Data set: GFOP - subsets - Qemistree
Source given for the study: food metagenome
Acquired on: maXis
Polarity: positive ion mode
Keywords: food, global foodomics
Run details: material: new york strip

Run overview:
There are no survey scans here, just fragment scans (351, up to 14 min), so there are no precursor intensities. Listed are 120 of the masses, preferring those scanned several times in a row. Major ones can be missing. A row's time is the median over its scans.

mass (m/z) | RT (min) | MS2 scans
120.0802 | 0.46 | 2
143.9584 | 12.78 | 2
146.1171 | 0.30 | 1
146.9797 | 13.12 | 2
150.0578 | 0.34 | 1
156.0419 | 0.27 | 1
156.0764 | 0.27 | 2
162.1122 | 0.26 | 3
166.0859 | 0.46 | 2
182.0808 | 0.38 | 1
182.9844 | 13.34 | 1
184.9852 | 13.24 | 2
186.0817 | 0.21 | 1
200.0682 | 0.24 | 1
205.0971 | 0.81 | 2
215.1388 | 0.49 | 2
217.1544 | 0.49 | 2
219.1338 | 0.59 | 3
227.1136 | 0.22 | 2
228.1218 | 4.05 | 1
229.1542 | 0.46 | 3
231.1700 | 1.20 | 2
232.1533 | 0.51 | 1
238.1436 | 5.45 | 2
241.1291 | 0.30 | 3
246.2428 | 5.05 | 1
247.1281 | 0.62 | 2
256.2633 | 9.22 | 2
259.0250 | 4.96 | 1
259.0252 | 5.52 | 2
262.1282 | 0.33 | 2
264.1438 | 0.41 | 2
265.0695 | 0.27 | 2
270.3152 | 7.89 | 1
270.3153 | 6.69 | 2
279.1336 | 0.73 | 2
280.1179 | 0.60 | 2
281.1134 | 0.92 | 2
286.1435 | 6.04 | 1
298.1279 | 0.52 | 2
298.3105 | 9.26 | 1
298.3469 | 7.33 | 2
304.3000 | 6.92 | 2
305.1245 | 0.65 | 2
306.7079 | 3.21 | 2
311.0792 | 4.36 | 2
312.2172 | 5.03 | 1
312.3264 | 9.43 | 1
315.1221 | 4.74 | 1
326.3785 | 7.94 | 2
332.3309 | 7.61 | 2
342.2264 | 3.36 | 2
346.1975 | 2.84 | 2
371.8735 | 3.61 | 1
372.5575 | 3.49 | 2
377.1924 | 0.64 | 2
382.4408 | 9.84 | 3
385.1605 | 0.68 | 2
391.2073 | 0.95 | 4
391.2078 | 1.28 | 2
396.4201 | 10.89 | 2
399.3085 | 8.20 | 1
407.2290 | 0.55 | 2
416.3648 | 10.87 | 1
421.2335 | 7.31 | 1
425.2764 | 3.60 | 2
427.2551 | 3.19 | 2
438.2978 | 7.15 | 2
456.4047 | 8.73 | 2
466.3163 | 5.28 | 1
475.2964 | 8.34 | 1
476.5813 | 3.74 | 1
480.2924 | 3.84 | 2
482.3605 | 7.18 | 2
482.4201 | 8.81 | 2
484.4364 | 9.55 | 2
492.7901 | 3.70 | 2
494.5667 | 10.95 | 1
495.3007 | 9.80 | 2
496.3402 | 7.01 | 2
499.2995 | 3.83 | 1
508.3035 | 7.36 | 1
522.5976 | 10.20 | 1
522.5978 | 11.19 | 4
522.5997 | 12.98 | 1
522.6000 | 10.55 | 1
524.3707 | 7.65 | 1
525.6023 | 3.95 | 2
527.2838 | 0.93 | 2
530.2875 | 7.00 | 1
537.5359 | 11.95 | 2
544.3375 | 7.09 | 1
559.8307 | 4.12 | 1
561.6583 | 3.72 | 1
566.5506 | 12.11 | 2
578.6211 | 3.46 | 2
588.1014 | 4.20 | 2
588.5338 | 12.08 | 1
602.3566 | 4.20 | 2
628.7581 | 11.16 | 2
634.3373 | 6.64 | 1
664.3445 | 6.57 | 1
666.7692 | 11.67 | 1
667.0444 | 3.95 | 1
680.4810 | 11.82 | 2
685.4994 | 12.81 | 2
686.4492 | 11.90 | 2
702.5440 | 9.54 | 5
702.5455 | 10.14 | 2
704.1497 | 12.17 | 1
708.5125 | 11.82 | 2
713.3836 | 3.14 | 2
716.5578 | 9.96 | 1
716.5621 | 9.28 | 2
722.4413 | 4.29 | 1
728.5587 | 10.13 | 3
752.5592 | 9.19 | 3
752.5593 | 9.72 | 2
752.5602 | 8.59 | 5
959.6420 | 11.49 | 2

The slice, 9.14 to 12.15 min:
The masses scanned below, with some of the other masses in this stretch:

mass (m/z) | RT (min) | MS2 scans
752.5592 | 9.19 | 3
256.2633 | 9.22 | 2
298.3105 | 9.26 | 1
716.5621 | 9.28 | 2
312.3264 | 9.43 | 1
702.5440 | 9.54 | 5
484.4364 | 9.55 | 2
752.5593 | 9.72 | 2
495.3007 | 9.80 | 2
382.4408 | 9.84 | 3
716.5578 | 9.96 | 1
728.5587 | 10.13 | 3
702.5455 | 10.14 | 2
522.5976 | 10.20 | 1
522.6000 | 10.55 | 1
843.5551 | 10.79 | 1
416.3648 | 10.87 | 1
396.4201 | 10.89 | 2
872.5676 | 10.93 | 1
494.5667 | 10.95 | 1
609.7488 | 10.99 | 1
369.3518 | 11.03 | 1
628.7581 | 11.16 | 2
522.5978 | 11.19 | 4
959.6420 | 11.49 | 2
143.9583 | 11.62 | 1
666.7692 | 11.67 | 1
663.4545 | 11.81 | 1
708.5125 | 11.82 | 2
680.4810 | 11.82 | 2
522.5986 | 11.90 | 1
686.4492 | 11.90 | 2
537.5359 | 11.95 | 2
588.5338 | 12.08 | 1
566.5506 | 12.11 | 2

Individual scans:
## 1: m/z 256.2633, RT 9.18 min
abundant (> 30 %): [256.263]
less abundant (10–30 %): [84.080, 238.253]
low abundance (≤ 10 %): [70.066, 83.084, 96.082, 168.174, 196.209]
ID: C16H34NO+; most likely C16H33NO as [M+H]+. No structure assigned. (p = 0.82).
Annotated peaks: 256.263 = C16H34NO+ (precursor); 238.253 = C16H32N+ loss of H2O; 168.174 = C11H22N+ loss of C5H12O; 84.080 = C5H10N+ loss of C11H24O; 83.084 = C6H11+ loss of C10H23NO; 70.066 = C4H8N+ loss of C12H26O

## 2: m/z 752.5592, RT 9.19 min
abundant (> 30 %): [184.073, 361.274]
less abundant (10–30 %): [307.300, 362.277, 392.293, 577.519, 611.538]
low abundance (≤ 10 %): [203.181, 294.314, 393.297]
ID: Ion formula C43H79NO7P+; adduct and structure open. (p = 1.00). Likely class: Glycerophospholipids.
Annotated peaks: 611.538 = C41H71O3+ loss of C2H8NO4P; 577.519 = C37H69O4+ loss of C6H10NO3P; 361.274 = C23H37O3+; 307.300 = C21H39O+; 294.314 = C20H40N+; 184.073 = C5H15NO4P+

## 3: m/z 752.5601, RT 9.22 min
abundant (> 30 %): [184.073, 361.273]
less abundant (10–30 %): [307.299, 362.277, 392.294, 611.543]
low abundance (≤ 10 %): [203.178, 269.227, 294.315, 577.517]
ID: Ion formula C43H79NO7P+; adduct and structure open. (p = 1.00). Likely class: Glycerophospholipids.
Annotated peaks: 577.517 = C37H69O4+ loss of C6H10NO3P; 392.294 = C27H38NO+; 361.273 = C23H37O3+; 307.299 = C21H39O+; 294.315 = C20H40N+; 269.227 = C20H29+; 203.178 = C15H23+; 184.073 = C5H15NO4P+

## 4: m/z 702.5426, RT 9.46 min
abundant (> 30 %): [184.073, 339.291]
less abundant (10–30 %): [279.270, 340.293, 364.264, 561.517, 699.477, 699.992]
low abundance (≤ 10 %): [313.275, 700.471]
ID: Ion formula C39H77NO7P+; adduct and structure open. (p = 1.00). Likely class: Glycerophospholipids.
Annotated peaks: 364.264 = C25H34NO+; 184.073 = C5H15NO4P+

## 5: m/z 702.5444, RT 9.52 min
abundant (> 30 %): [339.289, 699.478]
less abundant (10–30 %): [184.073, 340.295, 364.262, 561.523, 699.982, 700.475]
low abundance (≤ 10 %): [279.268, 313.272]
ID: Ion formula C39H77NO7P+; adduct and structure open. (p = 1.00). Likely class: Glycerophospholipids.
Annotated peaks: 561.523 = C37H69O3+ loss of C2H8NO4P; 339.289 = C21H39O3+; 313.272 = C19H37O3+; 279.268 = C19H35O+; 184.073 = C5H15NO4P+

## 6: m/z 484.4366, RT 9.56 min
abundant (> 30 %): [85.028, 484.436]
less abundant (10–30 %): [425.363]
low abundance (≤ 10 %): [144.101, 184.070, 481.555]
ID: Level 3: CAR 22:0 | C29H57NO4 | [M+H]+. The spectrum gives chain length, not branching or attachment site.
Annotated peaks: 484.436 = C29H58NO4+ (precursor); 425.363 = C26H49O4+ loss of C3H9N; 144.101 = C7H14NO2+; 85.028 = C4H5O2+

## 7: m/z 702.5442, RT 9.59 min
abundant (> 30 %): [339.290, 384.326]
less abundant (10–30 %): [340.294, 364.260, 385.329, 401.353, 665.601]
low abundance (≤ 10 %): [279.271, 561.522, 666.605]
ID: Ion formula C39H77NO7P+; adduct and structure open. (p = 1.00). Likely class: Glycerophospholipids.
Annotated peaks: 561.522 = C37H69O3+ loss of C2H8NO4P; 384.326 = C26H42NO+; 339.290 = C21H39O3+

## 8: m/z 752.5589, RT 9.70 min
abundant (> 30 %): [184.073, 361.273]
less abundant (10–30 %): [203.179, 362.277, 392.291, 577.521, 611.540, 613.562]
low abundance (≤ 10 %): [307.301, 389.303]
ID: Ion formula C43H79NO7P+; adduct and structure open. (p = 1.00). Likely class: Glycerophospholipids.
Annotated peaks: 611.540 = C41H71O3+ loss of C2H8NO4P; 389.303 = C25H41O3+; 361.273 = C23H37O3+; 203.179 = C15H23+; 184.073 = C5H15NO4P+

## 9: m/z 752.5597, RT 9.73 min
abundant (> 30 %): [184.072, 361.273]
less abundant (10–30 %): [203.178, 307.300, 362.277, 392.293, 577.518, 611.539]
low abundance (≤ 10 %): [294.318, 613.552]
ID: Ion formula C43H79NO7P+; adduct and structure open. (p = 1.00). Likely class: Glycerophospholipids.
Annotated peaks: 613.552 = C41H73O3+ loss of C2H6NO4P; 611.539 = C41H71O3+ loss of C2H8NO4P; 577.518 = C37H69O4+ loss of C6H10NO3P; 361.273 = C23H37O3+; 307.300 = C21H39O+; 203.178 = C15H23+; 184.072 = C5H15NO4P+

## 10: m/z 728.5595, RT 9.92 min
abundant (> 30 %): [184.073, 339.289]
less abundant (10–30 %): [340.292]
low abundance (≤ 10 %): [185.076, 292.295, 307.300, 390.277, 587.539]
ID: Ion formula C41H79NO7P+; adduct and structure open. (p = 0.98). Likely class: Glycerophospholipids.
Annotated peaks: 587.539 = C39H71O3+ loss of C2H8NO4P; 339.289 = C21H39O3+; 184.073 = C5H15NO4P+

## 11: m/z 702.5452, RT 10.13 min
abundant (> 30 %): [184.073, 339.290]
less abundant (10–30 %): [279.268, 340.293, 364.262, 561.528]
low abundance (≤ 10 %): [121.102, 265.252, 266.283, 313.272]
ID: Ion formula C39H77NO7P+; adduct and structure open. (p = 1.00). Likely class: Glycerophospholipids.
Annotated peaks: 339.290 = C21H39O3+; 313.272 = C19H37O3+; 279.268 = C19H35O+; 266.283 = C18H36N+; 265.252 = C18H33O+; 184.073 = C5H15NO4P+; 121.102 = C9H13+

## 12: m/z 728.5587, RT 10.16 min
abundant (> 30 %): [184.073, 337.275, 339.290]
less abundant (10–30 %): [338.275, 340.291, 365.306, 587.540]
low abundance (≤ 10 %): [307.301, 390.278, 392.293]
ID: Ion formula C41H79NO7P+; adduct and structure open. (p = 1.00). Likely class: Glycerophospholipids.
Annotated peaks: 587.540 = C39H71O3+ loss of C2H8NO4P; 339.290 = C21H39O3+; 307.301 = C21H39O+; 184.073 = C5H15NO4P+

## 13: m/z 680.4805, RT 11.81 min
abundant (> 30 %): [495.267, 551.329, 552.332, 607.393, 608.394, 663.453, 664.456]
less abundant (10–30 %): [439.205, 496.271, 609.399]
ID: Likely Tris(2,4-di-tert-butylphenyl)phosphate, CC(C)(C)c1ccc(OP(=O)(Oc2ccc(C(C)(C)C)cc2C(C)(C)C)Oc2ccc(C(C)(C)C)cc2C(C)(C)C)c(C(C)(C)C)c1 (C42H63O4P, [M+NH4]+). (p = 0.80). Likely class: Organic phosphoric acids and derivatives.
Possible structures for C42H63O4P [M+NH4]+ (probability): 80% Tris(2,4-di-tert-butylphenyl)phosphate, CC(C)(C)c1ccc(OP(=O)(Oc2ccc(C(C)(C)C)cc2C(C)(C)C)Oc2ccc(C(C)(C)C)cc2C(C)(C)C)c(C(C)(C)C)c1; 20% something else
Annotated peaks: 663.453 = C42H64O4P+ loss of NH3; 607.393 = C38H56O4P+ loss of C4H11N; 551.329 = C34H48O4P+ loss of C8H19N; 495.267 = C30H40O4P+ loss of C12H27N

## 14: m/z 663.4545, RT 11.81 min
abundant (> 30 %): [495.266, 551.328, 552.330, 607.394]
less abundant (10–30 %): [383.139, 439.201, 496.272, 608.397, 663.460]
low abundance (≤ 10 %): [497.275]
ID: Elutes with scan 13, and together they fit one molecule, C42H63O4P, as [M+NH4]+ there and [M+H]+ here. Level 2: Tris(2,4-di-tert-butylphenyl)phosphate | C42H63O4P | [M+H]+ | CC(C)(C)c1ccc(OP(=O)(Oc2ccc(C(C)(C)C)cc2C(C)(C)C)Oc2ccc(C(C)(C)C)cc2C(C)(C)C)c(C(C)(C)C)c1. Belongs to Organic phosphoric acids and derivatives.
Annotated peaks: 551.328 = C34H48O4P+ loss of C8H16; 495.266 = C30H40O4P+ loss of C12H24; 439.201 = C26H32O4P+; 383.139 = C22H24O4P+

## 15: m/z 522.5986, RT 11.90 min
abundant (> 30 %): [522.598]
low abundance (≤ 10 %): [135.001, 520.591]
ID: Ion formula probably C36H76N+.

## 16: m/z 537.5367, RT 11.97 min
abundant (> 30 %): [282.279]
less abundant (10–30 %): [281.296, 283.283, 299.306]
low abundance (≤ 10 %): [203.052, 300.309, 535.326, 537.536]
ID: [M+H]+ of C34H68N2O2; a weak lead is N-[2-(hexadecanoylamino)ethyl]hexadecanamide, CCCCCCCCCCCCCCCC(=O)NCCNC(=O)CCCCCCCCCCCCCCC or something close to it. (p = 0.68). Likely class: Fatty Acyls.
Annotated peaks: 537.536 = C34H69N2O2+ (precursor); 299.306 = C18H39N2O+; 282.279 = C18H36NO+; 281.296 = C18H37N2+

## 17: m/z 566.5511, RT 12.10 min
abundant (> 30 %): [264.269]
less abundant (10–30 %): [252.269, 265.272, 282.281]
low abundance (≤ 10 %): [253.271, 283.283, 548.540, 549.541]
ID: Lipid: Cer 18:1;O2/18:0 (C36H71NO3, [M+H]+).
Annotated peaks: 548.540 = C36H70NO2+ loss of H2O; 264.269 = C18H34N+; 252.269 = C17H34N+

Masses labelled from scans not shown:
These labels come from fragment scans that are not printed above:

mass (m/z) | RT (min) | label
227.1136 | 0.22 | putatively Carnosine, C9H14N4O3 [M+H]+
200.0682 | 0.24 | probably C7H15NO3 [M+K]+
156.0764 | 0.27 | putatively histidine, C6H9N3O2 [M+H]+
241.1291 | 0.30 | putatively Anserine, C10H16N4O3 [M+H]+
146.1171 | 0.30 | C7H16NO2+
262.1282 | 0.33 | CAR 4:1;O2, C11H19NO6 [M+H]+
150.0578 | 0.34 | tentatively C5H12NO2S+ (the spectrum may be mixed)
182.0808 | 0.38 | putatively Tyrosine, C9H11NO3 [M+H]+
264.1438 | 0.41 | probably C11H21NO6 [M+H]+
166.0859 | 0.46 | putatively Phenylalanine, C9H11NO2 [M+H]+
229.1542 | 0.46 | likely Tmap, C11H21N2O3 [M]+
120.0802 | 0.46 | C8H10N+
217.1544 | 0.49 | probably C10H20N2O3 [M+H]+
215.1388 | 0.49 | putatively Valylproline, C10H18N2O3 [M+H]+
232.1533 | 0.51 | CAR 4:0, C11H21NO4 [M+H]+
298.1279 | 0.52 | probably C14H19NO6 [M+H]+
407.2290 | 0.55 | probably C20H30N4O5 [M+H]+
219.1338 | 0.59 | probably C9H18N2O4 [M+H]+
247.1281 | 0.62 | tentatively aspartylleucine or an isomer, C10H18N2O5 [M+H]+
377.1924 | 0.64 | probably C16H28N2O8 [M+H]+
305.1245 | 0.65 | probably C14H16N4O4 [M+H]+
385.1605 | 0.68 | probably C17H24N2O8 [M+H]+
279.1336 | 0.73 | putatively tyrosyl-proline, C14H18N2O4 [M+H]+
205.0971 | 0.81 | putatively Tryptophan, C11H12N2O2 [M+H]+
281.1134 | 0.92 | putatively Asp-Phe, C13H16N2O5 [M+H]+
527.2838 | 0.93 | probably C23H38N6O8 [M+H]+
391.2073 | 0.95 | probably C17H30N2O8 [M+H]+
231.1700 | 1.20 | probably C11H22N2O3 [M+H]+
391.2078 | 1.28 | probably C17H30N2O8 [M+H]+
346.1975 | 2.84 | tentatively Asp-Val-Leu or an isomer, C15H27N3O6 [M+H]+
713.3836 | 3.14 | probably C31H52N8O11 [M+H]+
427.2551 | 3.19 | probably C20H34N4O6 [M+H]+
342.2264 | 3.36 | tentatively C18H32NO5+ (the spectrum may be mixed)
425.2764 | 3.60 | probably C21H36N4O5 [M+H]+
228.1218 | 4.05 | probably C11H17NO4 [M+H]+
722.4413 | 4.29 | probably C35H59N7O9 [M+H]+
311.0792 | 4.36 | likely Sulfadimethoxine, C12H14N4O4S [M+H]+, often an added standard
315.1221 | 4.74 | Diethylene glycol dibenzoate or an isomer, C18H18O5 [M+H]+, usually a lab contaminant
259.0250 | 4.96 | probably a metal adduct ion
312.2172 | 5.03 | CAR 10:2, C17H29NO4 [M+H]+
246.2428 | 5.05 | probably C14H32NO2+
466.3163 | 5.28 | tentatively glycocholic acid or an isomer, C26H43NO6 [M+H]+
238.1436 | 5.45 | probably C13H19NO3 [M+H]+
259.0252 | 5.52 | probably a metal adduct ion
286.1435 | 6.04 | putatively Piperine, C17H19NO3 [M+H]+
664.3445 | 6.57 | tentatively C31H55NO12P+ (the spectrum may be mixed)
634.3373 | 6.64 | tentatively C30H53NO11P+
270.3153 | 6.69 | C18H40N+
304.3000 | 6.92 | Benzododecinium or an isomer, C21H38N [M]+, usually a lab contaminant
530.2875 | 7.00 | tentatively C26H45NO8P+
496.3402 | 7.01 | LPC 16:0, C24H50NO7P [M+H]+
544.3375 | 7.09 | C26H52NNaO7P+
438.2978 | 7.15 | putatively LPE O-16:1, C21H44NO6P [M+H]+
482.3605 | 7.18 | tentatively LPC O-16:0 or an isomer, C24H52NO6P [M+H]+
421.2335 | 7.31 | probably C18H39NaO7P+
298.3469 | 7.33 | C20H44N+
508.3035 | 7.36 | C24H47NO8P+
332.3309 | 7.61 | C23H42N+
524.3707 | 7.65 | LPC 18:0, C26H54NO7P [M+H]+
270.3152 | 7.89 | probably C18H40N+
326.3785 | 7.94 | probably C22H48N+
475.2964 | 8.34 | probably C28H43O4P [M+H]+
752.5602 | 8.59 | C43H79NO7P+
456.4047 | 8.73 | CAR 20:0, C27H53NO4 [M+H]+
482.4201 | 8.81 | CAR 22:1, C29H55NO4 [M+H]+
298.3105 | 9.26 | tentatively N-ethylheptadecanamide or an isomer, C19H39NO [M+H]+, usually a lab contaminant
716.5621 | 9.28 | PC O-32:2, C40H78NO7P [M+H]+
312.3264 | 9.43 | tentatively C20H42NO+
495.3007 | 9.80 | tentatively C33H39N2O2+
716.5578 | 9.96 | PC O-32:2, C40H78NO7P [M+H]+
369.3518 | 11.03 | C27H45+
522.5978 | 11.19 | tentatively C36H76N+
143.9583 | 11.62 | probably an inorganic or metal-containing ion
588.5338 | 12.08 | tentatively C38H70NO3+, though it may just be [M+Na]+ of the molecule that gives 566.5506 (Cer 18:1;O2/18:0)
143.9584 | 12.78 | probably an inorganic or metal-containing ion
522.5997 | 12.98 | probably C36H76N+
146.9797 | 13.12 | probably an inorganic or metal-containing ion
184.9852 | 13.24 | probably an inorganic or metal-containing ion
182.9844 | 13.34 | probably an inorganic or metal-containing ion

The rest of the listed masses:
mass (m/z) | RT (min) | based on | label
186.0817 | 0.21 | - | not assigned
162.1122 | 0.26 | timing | probably [M+H]+ of the molecule that gives 200.0682 (C7H15NO3)
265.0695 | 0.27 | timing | probably [M+K]+ of the molecule that gives 227.1136 (putatively Carnosine)
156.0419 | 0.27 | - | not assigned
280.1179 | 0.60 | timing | probably [M+H-H2O]+ of the molecule that gives 298.1279 (C14H19NO6)
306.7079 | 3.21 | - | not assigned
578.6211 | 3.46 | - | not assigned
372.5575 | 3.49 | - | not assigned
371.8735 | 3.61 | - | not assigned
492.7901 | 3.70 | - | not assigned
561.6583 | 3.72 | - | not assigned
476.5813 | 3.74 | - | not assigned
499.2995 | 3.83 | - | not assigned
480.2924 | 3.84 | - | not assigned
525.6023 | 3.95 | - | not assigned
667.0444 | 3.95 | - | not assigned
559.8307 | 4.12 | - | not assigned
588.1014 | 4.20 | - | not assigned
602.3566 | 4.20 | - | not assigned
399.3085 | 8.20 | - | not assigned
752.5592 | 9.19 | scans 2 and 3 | C43H79NO7P+
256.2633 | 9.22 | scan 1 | probably C16H33NO [M+H]+
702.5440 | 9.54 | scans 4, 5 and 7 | C39H77NO7P+
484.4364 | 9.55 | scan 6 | CAR 22:0, C29H57NO4 [M+H]+
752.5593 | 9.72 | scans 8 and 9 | C43H79NO7P+
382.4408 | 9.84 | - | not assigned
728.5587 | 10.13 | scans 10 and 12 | C41H79NO7P+
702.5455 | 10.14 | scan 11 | C39H77NO7P+
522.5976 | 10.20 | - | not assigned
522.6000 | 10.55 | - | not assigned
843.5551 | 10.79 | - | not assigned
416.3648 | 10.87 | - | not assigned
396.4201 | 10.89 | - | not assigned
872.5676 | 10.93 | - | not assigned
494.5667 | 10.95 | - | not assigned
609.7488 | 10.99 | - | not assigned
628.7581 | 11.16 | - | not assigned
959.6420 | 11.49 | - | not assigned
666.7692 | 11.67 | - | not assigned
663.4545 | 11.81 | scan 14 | putatively Tris(2,4-di-tert-butylphenyl)phosphate, C42H63O4P [M+H]+, usually a lab contaminant
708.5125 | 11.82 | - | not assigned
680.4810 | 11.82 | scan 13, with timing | probably [M+NH4]+ of the molecule that gives 663.4545 (putatively Tris(2,4-di-tert-butylphenyl)phosphate), usually a lab contaminant
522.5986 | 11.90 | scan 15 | tentatively C36H76N+
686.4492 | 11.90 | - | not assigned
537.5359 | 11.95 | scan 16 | tentatively N-[2-(hexadecanoylamino)ethyl]hexadecanamide or an isomer, C34H68N2O2 [M+H]+, usually a lab contaminant
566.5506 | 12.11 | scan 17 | Cer 18:1;O2/18:0, C36H71NO3 [M+H]+
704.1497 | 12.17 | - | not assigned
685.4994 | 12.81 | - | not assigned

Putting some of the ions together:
- At 0.22 min, 2 masses probably come from one molecule, putatively Carnosine (C9H14N4O3): 227.1136 [M+H]+ and 265.0695 [M+K]+.
- At 0.24 min, 2 masses probably come from one molecule, C7H15NO3: 200.0682 [M+K]+ and 162.1122 [M+H]+.
- At 0.52 min, 2 masses probably come from one molecule, C14H19NO6: 298.1279 [M+H]+ and 280.1179 [M+H-H2O]+.
- At 11.81 min, 2 masses probably come from one molecule, putatively Tris(2,4-di-tert-butylphenyl)phosphate (C42H63O4P), usually a lab contaminant: 663.4545 [M+H]+ and 680.4810 [M+NH4]+.